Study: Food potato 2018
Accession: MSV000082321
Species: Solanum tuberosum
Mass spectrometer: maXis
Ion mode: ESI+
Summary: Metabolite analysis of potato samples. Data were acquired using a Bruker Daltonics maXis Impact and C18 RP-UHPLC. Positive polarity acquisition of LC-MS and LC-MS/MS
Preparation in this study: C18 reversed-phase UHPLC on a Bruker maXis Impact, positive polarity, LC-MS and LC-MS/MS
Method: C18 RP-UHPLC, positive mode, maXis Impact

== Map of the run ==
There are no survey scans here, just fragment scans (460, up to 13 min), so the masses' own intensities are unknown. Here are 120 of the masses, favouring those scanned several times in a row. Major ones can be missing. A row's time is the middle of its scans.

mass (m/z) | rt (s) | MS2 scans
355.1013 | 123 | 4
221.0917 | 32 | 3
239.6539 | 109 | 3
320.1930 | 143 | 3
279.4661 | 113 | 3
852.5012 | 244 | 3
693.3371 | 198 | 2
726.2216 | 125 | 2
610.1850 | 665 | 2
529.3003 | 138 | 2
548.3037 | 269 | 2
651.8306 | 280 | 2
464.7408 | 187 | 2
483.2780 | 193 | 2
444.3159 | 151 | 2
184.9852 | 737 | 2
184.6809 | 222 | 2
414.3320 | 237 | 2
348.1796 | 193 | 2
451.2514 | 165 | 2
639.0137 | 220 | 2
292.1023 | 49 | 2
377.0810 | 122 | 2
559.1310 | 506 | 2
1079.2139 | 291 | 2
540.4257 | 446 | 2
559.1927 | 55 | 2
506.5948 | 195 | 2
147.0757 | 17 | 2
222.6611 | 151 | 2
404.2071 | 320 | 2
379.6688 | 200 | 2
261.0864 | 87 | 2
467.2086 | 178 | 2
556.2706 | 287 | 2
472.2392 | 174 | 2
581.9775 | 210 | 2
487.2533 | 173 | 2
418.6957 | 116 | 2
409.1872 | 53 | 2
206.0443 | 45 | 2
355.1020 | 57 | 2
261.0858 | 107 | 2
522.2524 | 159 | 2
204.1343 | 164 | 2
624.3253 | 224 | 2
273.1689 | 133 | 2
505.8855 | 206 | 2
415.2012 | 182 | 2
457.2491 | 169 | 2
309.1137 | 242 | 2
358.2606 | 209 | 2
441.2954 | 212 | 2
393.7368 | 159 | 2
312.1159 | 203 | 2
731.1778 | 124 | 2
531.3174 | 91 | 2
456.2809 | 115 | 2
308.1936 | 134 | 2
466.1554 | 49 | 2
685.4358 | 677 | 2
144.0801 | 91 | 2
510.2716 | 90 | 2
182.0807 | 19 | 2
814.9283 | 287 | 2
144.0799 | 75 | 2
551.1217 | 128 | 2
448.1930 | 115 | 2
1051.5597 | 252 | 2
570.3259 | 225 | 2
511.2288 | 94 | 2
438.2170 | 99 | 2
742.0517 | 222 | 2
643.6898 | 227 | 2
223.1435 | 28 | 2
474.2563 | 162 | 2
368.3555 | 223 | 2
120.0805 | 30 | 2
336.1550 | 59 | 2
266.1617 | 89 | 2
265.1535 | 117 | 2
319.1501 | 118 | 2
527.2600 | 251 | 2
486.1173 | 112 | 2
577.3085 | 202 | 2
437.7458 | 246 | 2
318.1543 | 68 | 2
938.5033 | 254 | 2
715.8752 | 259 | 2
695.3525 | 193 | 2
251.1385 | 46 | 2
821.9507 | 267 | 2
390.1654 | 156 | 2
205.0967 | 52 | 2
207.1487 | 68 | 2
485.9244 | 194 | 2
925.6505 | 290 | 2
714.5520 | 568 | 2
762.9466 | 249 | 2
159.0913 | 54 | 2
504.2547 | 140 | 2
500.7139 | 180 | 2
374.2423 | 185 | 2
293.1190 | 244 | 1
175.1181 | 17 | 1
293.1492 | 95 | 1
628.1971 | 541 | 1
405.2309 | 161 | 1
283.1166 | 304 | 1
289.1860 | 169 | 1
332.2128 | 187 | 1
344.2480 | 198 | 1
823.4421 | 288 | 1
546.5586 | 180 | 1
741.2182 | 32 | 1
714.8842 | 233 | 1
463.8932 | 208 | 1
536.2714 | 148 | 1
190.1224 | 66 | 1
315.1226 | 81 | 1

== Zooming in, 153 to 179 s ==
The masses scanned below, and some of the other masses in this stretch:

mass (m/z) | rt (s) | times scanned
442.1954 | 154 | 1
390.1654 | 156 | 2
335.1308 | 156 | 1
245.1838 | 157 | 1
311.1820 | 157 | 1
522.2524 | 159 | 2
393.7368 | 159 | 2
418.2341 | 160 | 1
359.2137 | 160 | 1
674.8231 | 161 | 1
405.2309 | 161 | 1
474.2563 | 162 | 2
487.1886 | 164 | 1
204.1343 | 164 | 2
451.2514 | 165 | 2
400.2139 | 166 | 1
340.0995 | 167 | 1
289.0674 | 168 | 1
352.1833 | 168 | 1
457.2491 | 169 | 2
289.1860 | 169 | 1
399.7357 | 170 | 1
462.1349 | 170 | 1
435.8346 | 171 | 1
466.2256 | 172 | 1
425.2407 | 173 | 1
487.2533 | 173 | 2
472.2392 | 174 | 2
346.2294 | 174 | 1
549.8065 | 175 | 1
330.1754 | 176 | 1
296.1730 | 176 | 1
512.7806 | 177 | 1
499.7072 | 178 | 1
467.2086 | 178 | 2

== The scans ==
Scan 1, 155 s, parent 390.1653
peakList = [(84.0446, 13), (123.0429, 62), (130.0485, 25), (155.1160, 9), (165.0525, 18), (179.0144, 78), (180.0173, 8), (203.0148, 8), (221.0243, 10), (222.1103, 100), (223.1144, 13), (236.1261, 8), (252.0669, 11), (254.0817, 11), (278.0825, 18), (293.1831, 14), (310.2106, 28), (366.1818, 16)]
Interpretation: Mass differences fit SO3 to 310.2106. Low-mass fragments fit 84.0446 C4H6NO+.

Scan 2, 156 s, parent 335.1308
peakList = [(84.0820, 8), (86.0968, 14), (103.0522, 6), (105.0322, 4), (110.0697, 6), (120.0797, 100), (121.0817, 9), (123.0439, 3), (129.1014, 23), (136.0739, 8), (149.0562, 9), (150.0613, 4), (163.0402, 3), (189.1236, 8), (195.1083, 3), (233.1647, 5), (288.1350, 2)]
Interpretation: Low-mass fragments fit 86.0968 C5H12N+, 84.0820 C5H10N+.

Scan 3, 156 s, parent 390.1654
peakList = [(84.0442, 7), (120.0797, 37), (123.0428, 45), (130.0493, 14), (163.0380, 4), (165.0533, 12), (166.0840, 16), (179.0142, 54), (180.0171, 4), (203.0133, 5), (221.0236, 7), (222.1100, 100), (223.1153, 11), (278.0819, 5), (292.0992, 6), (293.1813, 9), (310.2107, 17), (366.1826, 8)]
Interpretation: Mass differences fit SO3 to 310.2107. Low-mass fragments fit 84.0442 C4H6NO+.

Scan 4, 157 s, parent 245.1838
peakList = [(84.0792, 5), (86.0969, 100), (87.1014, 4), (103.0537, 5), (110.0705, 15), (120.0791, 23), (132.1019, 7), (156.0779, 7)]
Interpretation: Fragments: 132.1019 C6H14NO2+, 103.0537 C8H7+, 86.0969 C5H12N+. [M+H]+ of C12H24N2O3; probably H-Ile-Leu-OH, CCC(C)C(N)C(=O)NC(CC(C)C)C(=O)O or a near isomer. Confidence 0.78. Class: Carboxylic acids and derivatives.

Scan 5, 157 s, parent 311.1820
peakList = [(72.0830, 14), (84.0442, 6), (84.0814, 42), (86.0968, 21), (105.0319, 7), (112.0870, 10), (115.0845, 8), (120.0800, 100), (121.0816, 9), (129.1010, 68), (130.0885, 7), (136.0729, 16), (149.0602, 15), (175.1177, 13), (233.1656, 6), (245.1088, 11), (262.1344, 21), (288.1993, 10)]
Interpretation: Low-mass fragments fit 86.0968 C5H12N+, 84.0814 C5H10N+, 84.0442 C4H6NO+. Possible markers: 86.0968 (leucine or isoleucine immonium), 84.0814 (lysine or pipecolate immonium).

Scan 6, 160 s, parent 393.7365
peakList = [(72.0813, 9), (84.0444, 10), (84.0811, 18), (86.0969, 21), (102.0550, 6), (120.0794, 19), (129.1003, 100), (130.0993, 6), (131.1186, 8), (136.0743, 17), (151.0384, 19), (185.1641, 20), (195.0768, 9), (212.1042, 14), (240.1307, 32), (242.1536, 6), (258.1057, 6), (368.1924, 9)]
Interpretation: Low-mass fragments fit 131.1186 C6H15N2O+, 86.0969 C5H12N+, 84.0811 C5H10N+, 84.0444 C4H6NO+, 72.0813 C4H10N+. Possible markers: 86.0969 (leucine or isoleucine immonium), 84.0811 (lysine or pipecolate immonium).

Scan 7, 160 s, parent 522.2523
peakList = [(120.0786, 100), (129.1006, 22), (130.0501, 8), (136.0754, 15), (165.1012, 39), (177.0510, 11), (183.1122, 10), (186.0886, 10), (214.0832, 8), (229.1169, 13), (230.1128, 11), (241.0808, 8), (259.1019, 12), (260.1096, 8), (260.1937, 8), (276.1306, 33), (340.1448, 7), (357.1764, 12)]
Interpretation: C24H36N5O8+; most likely C24H35N5O8 as [M+H]+. No structure assigned. Confidence 0.95.
Chance of each structure for C24H35N5O8 [M+H]+: 21% CC(C)C(NC(=O)C(CCC(=O)O)NC(=O)C(CCC(N)=O)NC(=O)C(N)Cc1ccccc1)C(=O)O (in silico); 79% other

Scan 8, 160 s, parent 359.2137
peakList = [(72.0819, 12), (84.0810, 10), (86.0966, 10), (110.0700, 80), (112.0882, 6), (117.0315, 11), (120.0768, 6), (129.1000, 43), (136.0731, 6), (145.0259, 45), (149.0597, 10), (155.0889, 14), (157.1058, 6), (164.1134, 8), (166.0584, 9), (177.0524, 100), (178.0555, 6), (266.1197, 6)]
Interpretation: Low-mass fragments fit 86.0966 C5H12N+, 84.0810 C5H10N+, 72.0819 C4H10N+.

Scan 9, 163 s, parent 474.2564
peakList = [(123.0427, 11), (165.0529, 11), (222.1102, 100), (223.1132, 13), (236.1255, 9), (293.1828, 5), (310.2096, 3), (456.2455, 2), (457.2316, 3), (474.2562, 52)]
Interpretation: Peaks explained: 222.1102 C12H16NO3+, 123.0427 C7H7O2+. [M+H]+ of C25H35N3O6, probably Di-dihydrocaffeoyl spermidine, O=C(CCc1ccc(O)c(O)c1)NCCCCNCCCNC(=O)CCc1ccc(O)c(O)c1. Confidence 0.80. Class: Phenols.
Chance of each structure for C25H35N3O6 [M+H]+: 80% Di-dihydrocaffeoyl spermidine, O=C(CCc1ccc(O)c(O)c1)NCCCCNCCCNC(=O)CCc1ccc(O)c(O)c1; 6% NCCCCN(CCCNC(=O)CCc1ccc(O)c(O)c1)C(=O)CCc1ccc(O)c(O)c1; 3% NCCCNCCCCN(C(=O)CCc1ccc(O)c(O)c1)C(=O)CCc1ccc(O)c(O)c1; 3% NCCCN(CCCCNC(=O)CCc1ccc(O)c(O)c1)C(=O)CCc1ccc(O)c(O)c1; 8% other

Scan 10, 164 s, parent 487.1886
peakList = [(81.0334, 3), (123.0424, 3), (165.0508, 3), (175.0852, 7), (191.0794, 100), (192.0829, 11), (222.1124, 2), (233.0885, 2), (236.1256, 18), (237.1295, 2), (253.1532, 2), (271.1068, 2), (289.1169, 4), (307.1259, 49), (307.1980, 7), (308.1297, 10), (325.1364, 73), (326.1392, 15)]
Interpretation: Mass differences fit C6H10O5 to 325.1364, C6H12O6 to 307.1259. Fragment formulas: 325.1364 C15H21N2O6+, 307.1259 C15H19N2O5+, 236.1256 C13H18NO3+, 191.0794 C10H11N2O2+, 175.0852 C10H11N2O+. C21H31N2O11+; most likely C21H30N2O11 as [M+H]+. No structure assigned. Confidence 0.85. Class: Diazanaphthalenes.

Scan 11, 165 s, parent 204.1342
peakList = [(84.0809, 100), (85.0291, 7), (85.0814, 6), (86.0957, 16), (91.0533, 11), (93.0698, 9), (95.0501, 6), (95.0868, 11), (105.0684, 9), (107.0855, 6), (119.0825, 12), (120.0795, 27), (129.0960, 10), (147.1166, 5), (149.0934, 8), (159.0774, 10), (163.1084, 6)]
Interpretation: Mass differences fit C2H7N to 159.0774. Fragments: 159.0774 C6H11N2O3+, 119.0825 C4H11N2O2+, 95.0868 C7H11+, 91.0533 C7H7+, 86.0957 C5H12N+, 84.0809 C5H10N+. C8H18N3O3+; most likely C8H17N3O3 as [M+H]+. No structure assigned. Confidence 0.89. Class: Carboxylic acids and derivatives.

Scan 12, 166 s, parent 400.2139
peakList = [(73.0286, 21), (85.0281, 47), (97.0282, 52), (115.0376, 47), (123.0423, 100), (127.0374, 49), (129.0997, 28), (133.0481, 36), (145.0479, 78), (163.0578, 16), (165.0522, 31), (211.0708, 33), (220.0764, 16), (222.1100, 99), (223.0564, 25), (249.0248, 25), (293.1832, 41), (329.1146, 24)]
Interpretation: The ion is C16H34NO10+. Confidence 0.92. Class: Fatty Acyls. A better scan would help confirm this.

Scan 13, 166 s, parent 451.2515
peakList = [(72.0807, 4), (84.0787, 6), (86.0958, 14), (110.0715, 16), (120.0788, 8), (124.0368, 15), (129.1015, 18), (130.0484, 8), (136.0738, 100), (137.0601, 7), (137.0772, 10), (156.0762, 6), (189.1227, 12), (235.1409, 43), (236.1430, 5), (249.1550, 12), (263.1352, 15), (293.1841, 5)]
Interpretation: Assigned ions: 263.1352 C9H19N4O5+, 110.0715 C5H8N3+. C22H35N4O6+; most likely C22H34N4O6 as [M+H]+. No structure assigned. Confidence 0.96. Class: Polypeptides.

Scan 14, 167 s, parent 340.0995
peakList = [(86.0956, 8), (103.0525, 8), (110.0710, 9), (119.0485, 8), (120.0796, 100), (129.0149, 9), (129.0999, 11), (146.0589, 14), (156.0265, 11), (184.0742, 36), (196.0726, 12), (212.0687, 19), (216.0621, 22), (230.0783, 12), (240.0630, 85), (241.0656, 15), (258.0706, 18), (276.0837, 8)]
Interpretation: Low-mass fragments fit 86.0956 C5H12N+. Ranked ion formulas (unconfirmed): C13H19NNaO8+, score 0.25.

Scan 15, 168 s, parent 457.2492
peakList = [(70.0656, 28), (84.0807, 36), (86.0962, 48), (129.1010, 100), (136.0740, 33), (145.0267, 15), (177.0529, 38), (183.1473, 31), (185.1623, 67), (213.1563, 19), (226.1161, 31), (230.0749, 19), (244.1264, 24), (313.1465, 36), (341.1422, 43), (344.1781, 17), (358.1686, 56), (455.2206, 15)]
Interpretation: Low-mass fragments fit 86.0962 C5H12N+, 84.0807 C5H10N+, 70.0656 C4H8N+. Possible markers: 86.0962 (leucine or isoleucine immonium), 84.0807 (lysine or pipecolate immonium), 70.0656 (proline immonium).

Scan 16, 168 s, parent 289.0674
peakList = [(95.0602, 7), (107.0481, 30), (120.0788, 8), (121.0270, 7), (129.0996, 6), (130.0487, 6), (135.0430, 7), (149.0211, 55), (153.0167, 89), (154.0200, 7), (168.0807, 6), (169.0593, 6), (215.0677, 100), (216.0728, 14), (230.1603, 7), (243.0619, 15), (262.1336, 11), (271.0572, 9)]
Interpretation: Mass differences fit CH2O2 to 243.0619, C2H2O3 to 215.0677. Low-mass fragments fit 95.0602 C5H7N2+. Ranked ion formulas (unconfirmed): C11H9N6O4+, score 0.43.

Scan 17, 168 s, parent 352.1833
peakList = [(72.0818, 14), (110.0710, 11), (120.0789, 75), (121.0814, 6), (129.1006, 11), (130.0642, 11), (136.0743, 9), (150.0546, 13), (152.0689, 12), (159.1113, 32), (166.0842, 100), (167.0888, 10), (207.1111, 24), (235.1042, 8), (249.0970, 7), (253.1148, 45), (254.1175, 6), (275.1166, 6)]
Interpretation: Fragments: 207.1111 C11H15N2O2+, 166.0842 C9H12NO2+, 159.1113 C7H15N2O2+. [M+H]+ of C17H25N3O5; a weak lead is Val-Ser-Phe, CC(C)C(N)C(=O)NC(CO)C(=O)NC(Cc1ccccc1)C(=O)O or something close to it. Confidence 0.54. Class: Polypeptides.

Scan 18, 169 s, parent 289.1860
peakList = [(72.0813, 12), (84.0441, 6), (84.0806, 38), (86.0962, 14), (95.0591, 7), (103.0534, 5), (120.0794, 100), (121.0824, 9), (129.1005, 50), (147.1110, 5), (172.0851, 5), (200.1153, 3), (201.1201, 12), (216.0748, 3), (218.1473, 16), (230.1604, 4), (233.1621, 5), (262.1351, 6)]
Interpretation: Low-mass fragments fit 86.0962 C5H12N+, 84.0806 C5H10N+, 72.0813 C4H10N+. Possible markers: 84.0806 (lysine or pipecolate immonium). Ranked ion formulas (unconfirmed): C12H25N4O4+, score 0.18.

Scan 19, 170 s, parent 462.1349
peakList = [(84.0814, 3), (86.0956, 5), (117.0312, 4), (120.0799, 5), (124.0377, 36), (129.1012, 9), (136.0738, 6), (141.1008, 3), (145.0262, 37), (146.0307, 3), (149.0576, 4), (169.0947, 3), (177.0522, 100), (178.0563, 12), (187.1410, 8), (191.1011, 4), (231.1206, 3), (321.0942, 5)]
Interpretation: Low-mass fragments fit 86.0956 C5H12N+.

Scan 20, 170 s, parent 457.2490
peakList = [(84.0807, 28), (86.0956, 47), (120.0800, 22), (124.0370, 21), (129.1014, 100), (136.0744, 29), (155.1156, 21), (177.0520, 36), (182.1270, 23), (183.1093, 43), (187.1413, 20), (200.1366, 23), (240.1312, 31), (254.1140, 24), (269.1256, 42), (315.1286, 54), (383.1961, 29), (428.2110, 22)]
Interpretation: Low-mass fragments fit 86.0956 C5H12N+, 84.0807 C5H10N+. Possible markers: 86.0956 (leucine or isoleucine immonium), 84.0807 (lysine or pipecolate immonium).

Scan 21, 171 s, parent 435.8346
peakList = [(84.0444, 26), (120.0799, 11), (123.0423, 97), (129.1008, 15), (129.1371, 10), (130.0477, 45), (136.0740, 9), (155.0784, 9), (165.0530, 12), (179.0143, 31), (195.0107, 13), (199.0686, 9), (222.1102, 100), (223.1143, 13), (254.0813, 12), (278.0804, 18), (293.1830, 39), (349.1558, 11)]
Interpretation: Low-mass fragments fit 129.1371 C7H17N2+, 84.0444 C4H6NO+. Possible markers: 84.0444 (glutamate or glutamine fragment).

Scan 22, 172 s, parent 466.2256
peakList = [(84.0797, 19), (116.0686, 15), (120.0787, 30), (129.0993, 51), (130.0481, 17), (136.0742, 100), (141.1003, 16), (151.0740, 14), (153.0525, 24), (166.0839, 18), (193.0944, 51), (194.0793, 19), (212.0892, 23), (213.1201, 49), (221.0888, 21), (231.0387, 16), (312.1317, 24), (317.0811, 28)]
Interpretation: C21H32N5O7+; most likely C21H31N5O7 as [M+H]+. No structure assigned. Confidence 0.86. Class: Polypeptides. A better scan would help confirm this.

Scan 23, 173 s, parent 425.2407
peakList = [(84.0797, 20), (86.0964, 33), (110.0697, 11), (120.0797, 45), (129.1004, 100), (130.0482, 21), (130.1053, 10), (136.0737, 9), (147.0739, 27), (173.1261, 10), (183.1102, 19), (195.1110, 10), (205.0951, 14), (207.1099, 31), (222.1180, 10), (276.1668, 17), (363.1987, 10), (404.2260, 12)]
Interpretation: Low-mass fragments fit 86.0964 C5H12N+, 84.0797 C5H10N+. Possible markers: 84.0797 (lysine or pipecolate immonium).

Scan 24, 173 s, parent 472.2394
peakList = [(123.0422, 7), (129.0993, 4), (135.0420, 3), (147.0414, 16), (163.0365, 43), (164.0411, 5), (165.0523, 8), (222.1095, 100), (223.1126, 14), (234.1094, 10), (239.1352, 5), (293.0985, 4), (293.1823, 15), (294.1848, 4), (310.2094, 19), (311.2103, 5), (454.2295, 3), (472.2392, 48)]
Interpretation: [M+H]+ of C25H33N3O6; best candidate, uncertain: O=C(C=Cc1ccc(O)c(O)c1)NCCCCNCCCNC(=O)CCc1ccc(O)c(O)c1. Confidence 0.61. Class: Phenols.
Chance of each structure for C25H33N3O6 [M+H]+: 61% O=C(C=Cc1ccc(O)c(O)c1)NCCCCNCCCNC(=O)CCc1ccc(O)c(O)c1; 39% other

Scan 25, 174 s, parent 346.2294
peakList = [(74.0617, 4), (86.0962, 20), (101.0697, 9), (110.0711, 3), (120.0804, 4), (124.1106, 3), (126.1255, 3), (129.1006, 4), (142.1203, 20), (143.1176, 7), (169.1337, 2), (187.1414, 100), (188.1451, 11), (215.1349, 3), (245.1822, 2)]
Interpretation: Low-mass fragments fit 101.0697 C4H9N2O+, 86.0962 C5H12N+. Possible markers: 86.0962 (leucine or isoleucine immonium).

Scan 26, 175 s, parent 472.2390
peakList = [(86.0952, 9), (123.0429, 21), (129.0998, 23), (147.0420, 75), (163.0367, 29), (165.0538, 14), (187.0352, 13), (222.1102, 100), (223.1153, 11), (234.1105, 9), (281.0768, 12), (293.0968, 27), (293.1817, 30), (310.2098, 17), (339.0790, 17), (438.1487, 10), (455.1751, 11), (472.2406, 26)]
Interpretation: Fragments: 310.2098 C16H28N3O3+, 222.1102 C12H16NO3+, 165.0538 C9H9O3+, 123.0429 C7H7O2+. [M+H]+ of C25H33N3O6; best candidate, uncertain: O=C(C=Cc1ccc(O)c(O)c1)NCCCCNCCCNC(=O)CCc1ccc(O)c(O)c1. Confidence 0.54.
Chance of each structure for C25H33N3O6 [M+H]+: 54% O=C(C=Cc1ccc(O)c(O)c1)NCCCCNCCCNC(=O)CCc1ccc(O)c(O)c1; 46% other

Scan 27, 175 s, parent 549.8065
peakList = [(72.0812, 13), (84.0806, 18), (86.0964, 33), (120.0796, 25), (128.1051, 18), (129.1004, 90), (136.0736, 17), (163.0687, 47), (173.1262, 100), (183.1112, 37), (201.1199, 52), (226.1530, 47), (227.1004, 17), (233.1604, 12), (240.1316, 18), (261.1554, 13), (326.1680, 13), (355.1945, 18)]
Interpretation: Low-mass fragments fit 86.0964 C5H12N+, 84.0806 C5H10N+, 72.0812 C4H10N+. Possible markers: 86.0964 (leucine or isoleucine immonium), 84.0806 (lysine or pipecolate immonium).

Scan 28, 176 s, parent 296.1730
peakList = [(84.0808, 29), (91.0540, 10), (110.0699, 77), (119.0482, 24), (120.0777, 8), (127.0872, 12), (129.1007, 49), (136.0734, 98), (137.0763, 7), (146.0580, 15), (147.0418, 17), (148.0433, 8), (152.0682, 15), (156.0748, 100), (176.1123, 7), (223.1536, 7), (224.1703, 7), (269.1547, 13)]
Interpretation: Low-mass fragments fit 91.0540 C7H7+, 84.0808 C5H10N+. Possible markers: 84.0808 (lysine or pipecolate immonium).

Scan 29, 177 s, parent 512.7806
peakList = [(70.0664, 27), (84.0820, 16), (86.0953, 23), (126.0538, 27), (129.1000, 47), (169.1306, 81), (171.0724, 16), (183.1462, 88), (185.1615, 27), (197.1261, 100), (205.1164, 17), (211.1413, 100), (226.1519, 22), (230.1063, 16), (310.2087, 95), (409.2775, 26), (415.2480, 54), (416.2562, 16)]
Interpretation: Low-mass fragments fit 86.0953 C5H12N+, 84.0820 C5H10N+, 70.0664 C4H8N+. Possible markers: 86.0953 (leucine or isoleucine immonium), 84.0820 (lysine or pipecolate immonium), 70.0664 (proline immonium).

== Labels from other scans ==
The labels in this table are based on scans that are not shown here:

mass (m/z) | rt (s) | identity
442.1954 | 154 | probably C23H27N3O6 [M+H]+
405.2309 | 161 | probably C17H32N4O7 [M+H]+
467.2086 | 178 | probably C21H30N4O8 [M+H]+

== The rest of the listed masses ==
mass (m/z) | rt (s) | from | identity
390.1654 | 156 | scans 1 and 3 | unknown
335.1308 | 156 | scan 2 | unknown
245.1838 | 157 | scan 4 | likely H-Ile-Leu-OH or an isomer, C12H24N2O3 [M+H]+
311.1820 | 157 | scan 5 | unknown
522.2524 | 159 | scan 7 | probably C24H35N5O8 [M+H]+
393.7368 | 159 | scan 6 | unknown
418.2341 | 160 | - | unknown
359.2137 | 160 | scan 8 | unknown
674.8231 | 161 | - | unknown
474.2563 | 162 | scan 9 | likely Di-dihydrocaffeoyl spermidine, C25H35N3O6 [M+H]+
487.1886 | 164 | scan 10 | probably C21H30N2O11 [M+H]+
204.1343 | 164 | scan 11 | probably C8H17N3O3 [M+H]+
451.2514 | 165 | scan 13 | probably C22H34N4O6 [M+H]+
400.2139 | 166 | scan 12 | probably C16H34NO10+
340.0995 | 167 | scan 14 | unknown
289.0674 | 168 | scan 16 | unknown
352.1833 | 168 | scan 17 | tentatively Val-Ser-Phe or an isomer, C17H25N3O5 [M+H]+
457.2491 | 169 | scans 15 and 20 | unknown
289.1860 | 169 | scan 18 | unknown
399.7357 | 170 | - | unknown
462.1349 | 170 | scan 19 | unknown
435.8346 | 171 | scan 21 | unknown
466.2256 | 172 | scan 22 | probably C21H31N5O7 [M+H]+
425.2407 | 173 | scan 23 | unknown
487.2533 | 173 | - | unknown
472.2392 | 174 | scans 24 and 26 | tentatively O=C(C=Cc1ccc(O)c(O)c1)NCCCCNCCCNC(=O)CCc1ccc(O)c(O)c1, C25H33N3O6 [M+H]+
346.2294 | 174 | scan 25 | unknown
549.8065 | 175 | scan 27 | unknown
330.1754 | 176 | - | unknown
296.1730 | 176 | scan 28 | unknown
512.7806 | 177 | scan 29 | unknown
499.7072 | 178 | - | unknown